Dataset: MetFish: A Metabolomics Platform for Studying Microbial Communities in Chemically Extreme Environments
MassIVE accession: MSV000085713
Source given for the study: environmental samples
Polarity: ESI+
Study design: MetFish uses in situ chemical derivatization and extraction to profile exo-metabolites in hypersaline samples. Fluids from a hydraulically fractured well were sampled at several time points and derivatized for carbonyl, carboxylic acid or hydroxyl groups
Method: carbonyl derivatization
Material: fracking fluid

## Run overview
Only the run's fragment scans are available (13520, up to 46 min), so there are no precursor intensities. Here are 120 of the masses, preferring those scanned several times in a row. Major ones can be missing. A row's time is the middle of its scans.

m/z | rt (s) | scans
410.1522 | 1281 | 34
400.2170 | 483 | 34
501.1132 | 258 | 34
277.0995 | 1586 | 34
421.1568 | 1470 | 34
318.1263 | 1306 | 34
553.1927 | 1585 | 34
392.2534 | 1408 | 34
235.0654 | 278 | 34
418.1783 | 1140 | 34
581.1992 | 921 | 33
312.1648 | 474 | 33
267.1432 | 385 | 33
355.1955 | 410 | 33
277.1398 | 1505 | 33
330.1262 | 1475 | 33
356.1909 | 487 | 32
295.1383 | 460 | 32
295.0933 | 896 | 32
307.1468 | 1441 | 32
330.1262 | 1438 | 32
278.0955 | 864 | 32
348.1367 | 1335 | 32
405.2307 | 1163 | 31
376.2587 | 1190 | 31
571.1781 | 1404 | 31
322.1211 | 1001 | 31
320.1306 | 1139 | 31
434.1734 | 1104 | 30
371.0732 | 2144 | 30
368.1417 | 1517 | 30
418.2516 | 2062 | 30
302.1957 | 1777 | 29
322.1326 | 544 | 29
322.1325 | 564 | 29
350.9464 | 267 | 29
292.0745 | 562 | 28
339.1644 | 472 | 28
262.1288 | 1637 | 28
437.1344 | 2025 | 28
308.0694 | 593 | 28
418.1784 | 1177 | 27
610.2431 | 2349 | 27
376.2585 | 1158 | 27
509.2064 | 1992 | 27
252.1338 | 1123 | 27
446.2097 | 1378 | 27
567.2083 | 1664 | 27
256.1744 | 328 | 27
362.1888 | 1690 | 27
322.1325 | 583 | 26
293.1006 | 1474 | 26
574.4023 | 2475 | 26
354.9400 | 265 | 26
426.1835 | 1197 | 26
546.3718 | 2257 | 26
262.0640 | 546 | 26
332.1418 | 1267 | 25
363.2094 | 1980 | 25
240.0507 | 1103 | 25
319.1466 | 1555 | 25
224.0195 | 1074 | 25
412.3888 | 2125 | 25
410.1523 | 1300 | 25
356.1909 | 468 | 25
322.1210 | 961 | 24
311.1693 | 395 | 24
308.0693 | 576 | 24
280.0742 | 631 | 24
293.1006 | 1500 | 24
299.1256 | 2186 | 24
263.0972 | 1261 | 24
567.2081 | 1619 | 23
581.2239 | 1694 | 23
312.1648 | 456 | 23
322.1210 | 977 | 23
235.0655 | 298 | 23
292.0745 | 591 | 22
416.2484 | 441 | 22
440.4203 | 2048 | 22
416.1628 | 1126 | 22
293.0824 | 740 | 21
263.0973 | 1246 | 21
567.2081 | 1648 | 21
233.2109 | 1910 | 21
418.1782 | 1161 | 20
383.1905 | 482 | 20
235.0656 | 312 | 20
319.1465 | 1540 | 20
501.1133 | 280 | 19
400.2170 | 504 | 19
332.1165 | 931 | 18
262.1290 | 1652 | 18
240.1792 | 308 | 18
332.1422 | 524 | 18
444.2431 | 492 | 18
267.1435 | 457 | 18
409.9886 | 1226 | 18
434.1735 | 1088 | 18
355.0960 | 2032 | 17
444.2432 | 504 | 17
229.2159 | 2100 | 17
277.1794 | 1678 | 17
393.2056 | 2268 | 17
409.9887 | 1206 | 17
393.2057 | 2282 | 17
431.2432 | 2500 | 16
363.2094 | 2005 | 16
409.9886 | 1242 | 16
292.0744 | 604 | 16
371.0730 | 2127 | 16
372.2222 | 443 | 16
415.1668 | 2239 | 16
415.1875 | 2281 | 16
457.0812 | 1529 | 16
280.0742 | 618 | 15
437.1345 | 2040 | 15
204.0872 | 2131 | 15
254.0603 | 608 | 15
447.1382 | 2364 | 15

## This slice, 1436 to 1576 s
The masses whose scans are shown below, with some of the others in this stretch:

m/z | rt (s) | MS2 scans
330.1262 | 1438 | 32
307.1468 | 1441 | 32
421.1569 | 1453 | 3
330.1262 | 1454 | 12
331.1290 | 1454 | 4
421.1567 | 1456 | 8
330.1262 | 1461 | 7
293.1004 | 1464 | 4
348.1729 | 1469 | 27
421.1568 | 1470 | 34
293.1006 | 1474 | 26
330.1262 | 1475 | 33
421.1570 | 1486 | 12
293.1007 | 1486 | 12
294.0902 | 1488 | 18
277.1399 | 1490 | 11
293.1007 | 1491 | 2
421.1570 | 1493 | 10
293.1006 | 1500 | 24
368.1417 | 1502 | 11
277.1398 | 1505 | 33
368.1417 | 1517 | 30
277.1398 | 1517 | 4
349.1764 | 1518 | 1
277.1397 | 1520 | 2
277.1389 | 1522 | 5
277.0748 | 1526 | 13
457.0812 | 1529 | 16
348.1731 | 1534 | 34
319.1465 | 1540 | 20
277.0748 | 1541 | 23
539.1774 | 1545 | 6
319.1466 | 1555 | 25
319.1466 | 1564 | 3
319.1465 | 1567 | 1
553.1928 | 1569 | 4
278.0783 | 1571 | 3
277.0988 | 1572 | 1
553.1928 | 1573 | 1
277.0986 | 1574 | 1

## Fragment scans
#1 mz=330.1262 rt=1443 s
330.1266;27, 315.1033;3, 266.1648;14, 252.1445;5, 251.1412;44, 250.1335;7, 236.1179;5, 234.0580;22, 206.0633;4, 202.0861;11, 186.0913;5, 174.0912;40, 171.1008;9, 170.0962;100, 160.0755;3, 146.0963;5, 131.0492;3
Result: Likely formula C17H19N3O2S ([M+H]+, ion C17H20N3O2S+). Likely class: Naphthalenes.
Candidates for C17H19N3O2S [M+H]+, with the chance of each:
- Cc1cc(C)n(S(=O)(=O)c2cccc3c(N(C)C)cccc23)n1 (in silico) (0.15)
- something else (0.85)
Peak formulas, by exact mass:
- 330.1266 C17H20N3O2S+ (precursor)
- 266.1648 C17H20N3+ (loss of O2S)
- 250.1335 C16H16N3+ (loss of CH4O2S)
- 236.1179 C15H14N3+ (loss of C2H6O2S)
- 234.0580 C12H12NO2S+ (loss of C5H8N2)
- 206.0633 C11H12NOS+
- 202.0861 C12H12NO2+
- 186.0913 C12H12NO+
- 146.0963 C10H12N+

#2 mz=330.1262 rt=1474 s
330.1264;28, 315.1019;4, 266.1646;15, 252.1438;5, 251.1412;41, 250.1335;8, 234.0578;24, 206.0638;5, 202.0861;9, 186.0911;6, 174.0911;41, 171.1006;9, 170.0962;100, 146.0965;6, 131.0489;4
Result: Likely formula C17H19N3O2S ([M+H]+, ion C17H20N3O2S+). Likely class: Naphthalenes.
Candidates for C17H19N3O2S [M+H]+, with the chance of each:
- Cc1cc(C)n(S(=O)(=O)c2cccc3c(N(C)C)cccc23)n1 (in silico) (0.15)
- something else (0.85)
Peak formulas, by exact mass:
- 330.1264 C17H20N3O2S+ (precursor)
- 266.1646 C17H20N3+ (loss of O2S)
- 250.1335 C16H16N3+ (loss of CH4O2S)
- 234.0578 C12H12NO2S+ (loss of C5H8N2)
- 206.0638 C11H12NOS+
- 202.0861 C12H12NO2+
- 186.0911 C12H12NO+
- 146.0965 C10H12N+

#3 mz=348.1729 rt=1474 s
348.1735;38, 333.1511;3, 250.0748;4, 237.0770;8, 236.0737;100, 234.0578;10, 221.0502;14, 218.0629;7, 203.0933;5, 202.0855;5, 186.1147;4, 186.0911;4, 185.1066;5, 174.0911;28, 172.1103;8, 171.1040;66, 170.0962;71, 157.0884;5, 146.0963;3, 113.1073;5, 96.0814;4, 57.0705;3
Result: Likely formula C18H25N3O2S ([M+H]+, ion C18H26N3O2S+). Likely class: Naphthalenes.
Peak formulas, by exact mass:
- 348.1735 C18H26N3O2S+ (precursor)
- 234.0578 C12H12NO2S+
- 218.0629 C12H12NOS+
- 202.0855 C12H12NO2+
- 186.0911 C12H12NO+
- 185.1066 C12H13N2+
- 113.1073 C6H13N2+

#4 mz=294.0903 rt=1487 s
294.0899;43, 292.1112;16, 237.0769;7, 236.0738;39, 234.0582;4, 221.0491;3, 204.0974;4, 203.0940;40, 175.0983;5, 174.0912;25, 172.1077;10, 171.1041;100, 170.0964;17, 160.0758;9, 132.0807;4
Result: Likely formula C13H15N3O3S ([M+H]+, ion C13H16N3O3S+).
Candidates for C13H15N3O3S [M+H]+, with the chance of each:
- CN(C)c1cccc2c(S(=O)(=O)NNC=O)cccc12 (in silico) (0.13)
- something else (0.87)
Peak formulas, by exact mass:
- 294.0899 C13H16N3O3S+ (precursor)
- 160.0758 C10H10NO+
- 132.0807 C9H10N+

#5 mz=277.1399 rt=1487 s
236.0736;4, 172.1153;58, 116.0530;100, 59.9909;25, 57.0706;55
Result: Likely formula C12H24N2OS2 ([M+H]+, ion C12H25N2OS2+).
Candidates for C12H24N2OS2 [M+H]+, with the chance of each:
- CCCCN(CCCC)C(=S)SC(=O)N(C)C (in silico) (0.10)
- something else (0.90)
Peak formulas, by exact mass:
- 172.1153 C9H18NS+
- 116.0530 C5H10NS+
- 59.9909 CH2NS+
- 57.0706 C4H9+

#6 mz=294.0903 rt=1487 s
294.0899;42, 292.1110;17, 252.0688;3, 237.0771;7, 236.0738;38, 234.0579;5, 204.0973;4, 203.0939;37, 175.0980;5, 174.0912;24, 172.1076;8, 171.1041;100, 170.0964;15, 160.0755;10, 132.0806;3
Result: Likely formula C13H15N3O3S ([M+H]+, ion C13H16N3O3S+). Likely class: Naphthalenes.
Candidates for C13H15N3O3S [M+H]+, with the chance of each:
- CN(C)c1cccc2c(S(=O)(=O)NNC=O)cccc12 (in silico) (0.13)
- something else (0.87)
Peak formulas, by exact mass:
- 294.0899 C13H16N3O3S+ (precursor)
- 234.0579 C12H12NO2S+ (loss of CH4N2O)
- 160.0755 C10H10NO+

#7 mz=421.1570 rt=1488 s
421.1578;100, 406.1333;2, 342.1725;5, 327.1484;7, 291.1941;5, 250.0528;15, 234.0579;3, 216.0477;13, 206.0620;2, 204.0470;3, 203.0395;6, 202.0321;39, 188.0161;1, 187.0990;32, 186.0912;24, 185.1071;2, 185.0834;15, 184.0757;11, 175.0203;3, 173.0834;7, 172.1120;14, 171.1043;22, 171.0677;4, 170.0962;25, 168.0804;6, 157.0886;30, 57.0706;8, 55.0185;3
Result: Likely formula C24H24N2O3S ([M+H]+, ion C24H25N2O3S+).
Peak formulas, by exact mass:
- 421.1578 C24H25N2O3S+ (precursor)
- 327.1484 C22H19N2O+ (loss of C2H6O2S)
- 216.0477 C12H10NOS+
- 202.0321 C11H8NOS+
- 186.0912 C12H12NO+
- 185.1071 C12H13N2+
- 184.0757 C12H10NO+
- 172.1120 C12H14N+
- 168.0804 C12H10N+
- 57.0706 C4H9+
- 55.0185 C3H3O+

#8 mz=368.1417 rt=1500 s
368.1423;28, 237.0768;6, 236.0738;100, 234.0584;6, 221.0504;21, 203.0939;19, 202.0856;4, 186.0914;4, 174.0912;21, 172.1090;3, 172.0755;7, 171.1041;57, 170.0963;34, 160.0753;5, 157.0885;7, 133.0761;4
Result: [M+H]+ of C20H21N3O2S; a weak lead is Cc1ccccc1C=NNS(=O)(=O)c1cccc2c(N(C)C)cccc12 or something close to it. Likely class: Naphthalenes.
Peak formulas, by exact mass:
- 368.1423 C20H22N3O2S+ (precursor)
- 202.0856 C12H12NO2+
- 172.0755 C11H10NO+
- 160.0753 C10H10NO+
- 133.0761 C8H9N2+

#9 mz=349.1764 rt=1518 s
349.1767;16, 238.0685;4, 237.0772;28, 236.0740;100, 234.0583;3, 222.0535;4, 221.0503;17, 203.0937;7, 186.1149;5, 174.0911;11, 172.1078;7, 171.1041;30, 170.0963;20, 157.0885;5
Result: Likely formula C18H25N3O2S ([M+H]+, ion C18H26N3O2S+). The selected precursor is its M+1 isotope peak.

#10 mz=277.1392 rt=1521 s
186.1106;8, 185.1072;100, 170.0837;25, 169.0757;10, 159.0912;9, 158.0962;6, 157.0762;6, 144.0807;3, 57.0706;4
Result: Composition C12H25N2OS2+; not identified further. This scan alone may not settle the call. Some main peaks are unassigned, so the spectrum may be mixed.

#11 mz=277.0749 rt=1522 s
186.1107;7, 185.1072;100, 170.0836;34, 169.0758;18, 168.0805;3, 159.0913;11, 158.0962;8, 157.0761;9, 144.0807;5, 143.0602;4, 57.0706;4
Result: Likely calcium adduct ion: CaC14H13N4+.

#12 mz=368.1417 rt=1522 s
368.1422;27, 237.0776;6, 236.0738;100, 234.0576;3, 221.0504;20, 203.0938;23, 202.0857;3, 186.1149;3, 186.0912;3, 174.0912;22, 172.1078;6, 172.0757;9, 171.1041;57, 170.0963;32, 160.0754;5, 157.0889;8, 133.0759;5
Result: [M+H]+ of C20H21N3O2S; a weak lead is Cc1ccccc1C=NNS(=O)(=O)c1cccc2c(N(C)C)cccc12 or something close to it. Likely class: Naphthalenes.
Peak formulas, by exact mass:
- 368.1422 C20H22N3O2S+ (precursor)
- 172.0757 C11H10NO+
- 160.0754 C10H10NO+
- 133.0759 C8H9N2+

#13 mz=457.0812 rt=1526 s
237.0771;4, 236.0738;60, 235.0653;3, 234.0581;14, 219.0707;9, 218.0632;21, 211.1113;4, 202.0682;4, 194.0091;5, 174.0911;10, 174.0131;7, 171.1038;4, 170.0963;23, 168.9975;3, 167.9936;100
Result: Best ion formula, uncertain: C21H21N4O2S3+.
Peak formulas, by exact mass:
- 219.0707 C10H11N4S+
- 202.0682 C12H12NS+
- 194.0091 C9H8NS2+
- 167.9936 C7H6NS2+

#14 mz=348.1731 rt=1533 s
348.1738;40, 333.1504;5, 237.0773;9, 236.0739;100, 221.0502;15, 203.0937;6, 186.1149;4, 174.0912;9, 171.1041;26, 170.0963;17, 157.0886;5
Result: Likely formula C18H25N3O2S ([M+H]+, ion C18H26N3O2S+). Likely class: Naphthalenes.

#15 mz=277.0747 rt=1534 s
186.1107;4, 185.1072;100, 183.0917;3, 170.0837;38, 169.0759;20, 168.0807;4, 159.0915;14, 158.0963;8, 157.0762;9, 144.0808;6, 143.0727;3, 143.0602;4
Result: Likely calcium adduct ion: CaC14H13N4+.

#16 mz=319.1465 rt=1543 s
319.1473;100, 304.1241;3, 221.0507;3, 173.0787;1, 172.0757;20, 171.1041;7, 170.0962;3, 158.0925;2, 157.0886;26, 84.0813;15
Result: Composition C17H23N2O2S+; not identified further. Likely class: Naphthalenes. Possibly formed in the source.
Peak formulas, by exact mass:
- 319.1473 C17H23N2O2S+ (precursor)
- 172.0757 C11H10NO+
- 84.0813 C5H10N+

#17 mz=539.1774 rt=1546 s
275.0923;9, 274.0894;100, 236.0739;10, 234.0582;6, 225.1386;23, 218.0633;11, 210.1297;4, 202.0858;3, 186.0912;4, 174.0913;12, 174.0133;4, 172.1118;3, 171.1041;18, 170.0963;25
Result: Best ion formula, uncertain: C27H31N4O4S2+.
Peak formulas, by exact mass:
- 218.0633 C12H12NOS+
- 186.0912 C12H12NO+

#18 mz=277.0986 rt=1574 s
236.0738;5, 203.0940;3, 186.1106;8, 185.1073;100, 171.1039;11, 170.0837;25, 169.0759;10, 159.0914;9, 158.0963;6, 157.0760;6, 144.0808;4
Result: Formula candidates: C14H17N2O2S+ 0.29; C17H13N2O2+ 0.18. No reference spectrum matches.

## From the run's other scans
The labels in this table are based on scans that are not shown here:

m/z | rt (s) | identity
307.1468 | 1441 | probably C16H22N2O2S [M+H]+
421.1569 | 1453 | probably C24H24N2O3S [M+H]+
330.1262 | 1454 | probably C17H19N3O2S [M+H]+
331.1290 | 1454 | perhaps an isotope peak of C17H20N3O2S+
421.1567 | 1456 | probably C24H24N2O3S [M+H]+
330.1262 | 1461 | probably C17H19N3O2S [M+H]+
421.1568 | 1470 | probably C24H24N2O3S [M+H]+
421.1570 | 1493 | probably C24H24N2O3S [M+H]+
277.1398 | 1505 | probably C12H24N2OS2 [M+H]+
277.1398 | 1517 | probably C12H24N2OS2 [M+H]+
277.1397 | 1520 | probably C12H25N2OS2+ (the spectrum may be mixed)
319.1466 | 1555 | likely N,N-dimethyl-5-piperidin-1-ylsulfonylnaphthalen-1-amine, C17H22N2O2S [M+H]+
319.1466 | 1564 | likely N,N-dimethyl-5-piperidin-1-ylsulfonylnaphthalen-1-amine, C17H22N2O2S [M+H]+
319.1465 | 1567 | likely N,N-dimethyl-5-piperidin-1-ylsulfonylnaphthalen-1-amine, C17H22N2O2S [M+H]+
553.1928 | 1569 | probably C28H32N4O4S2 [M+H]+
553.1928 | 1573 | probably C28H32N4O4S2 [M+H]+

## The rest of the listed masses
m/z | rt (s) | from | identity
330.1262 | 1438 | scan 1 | probably C17H19N3O2S [M+H]+
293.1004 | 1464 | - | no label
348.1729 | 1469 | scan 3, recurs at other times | probably C18H25N3O2S [M+H]+ (perhaps background, or a peak's tail)
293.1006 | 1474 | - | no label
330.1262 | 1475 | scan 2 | probably C17H19N3O2S [M+H]+
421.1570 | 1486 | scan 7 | probably C24H24N2O3S [M+H]+
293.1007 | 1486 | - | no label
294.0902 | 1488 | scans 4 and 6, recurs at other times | probably C13H15N3O3S [M+H]+ (perhaps background, or a peak's tail)
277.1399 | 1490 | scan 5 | probably C12H24N2OS2 [M+H]+
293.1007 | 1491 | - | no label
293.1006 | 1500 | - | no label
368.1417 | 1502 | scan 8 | tentatively Cc1ccccc1C=NNS(=O)(=O)c1cccc2c(N(C)C)cccc12 or an isomer, C20H21N3O2S [M+H]+
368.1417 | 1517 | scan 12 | tentatively Cc1ccccc1C=NNS(=O)(=O)c1cccc2c(N(C)C)cccc12 or an isomer, C20H21N3O2S [M+H]+
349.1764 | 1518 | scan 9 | perhaps an isotope peak of C18H26N3O2S+
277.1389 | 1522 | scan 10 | probably C12H25N2OS2+ (the spectrum may be mixed)
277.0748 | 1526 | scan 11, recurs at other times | probably a calcium adduct ion (perhaps background, or a peak's tail)
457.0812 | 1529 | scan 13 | tentatively C21H21N4O2S3+
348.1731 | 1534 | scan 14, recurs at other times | probably C18H25N3O2S [M+H]+ (perhaps background, or a peak's tail)
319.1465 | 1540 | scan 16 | C17H23N2O2S+
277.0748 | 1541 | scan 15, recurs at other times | probably a calcium adduct ion (perhaps background, or a peak's tail)
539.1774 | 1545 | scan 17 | tentatively C27H31N4O4S2+
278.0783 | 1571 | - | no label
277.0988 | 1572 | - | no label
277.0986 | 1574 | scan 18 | no label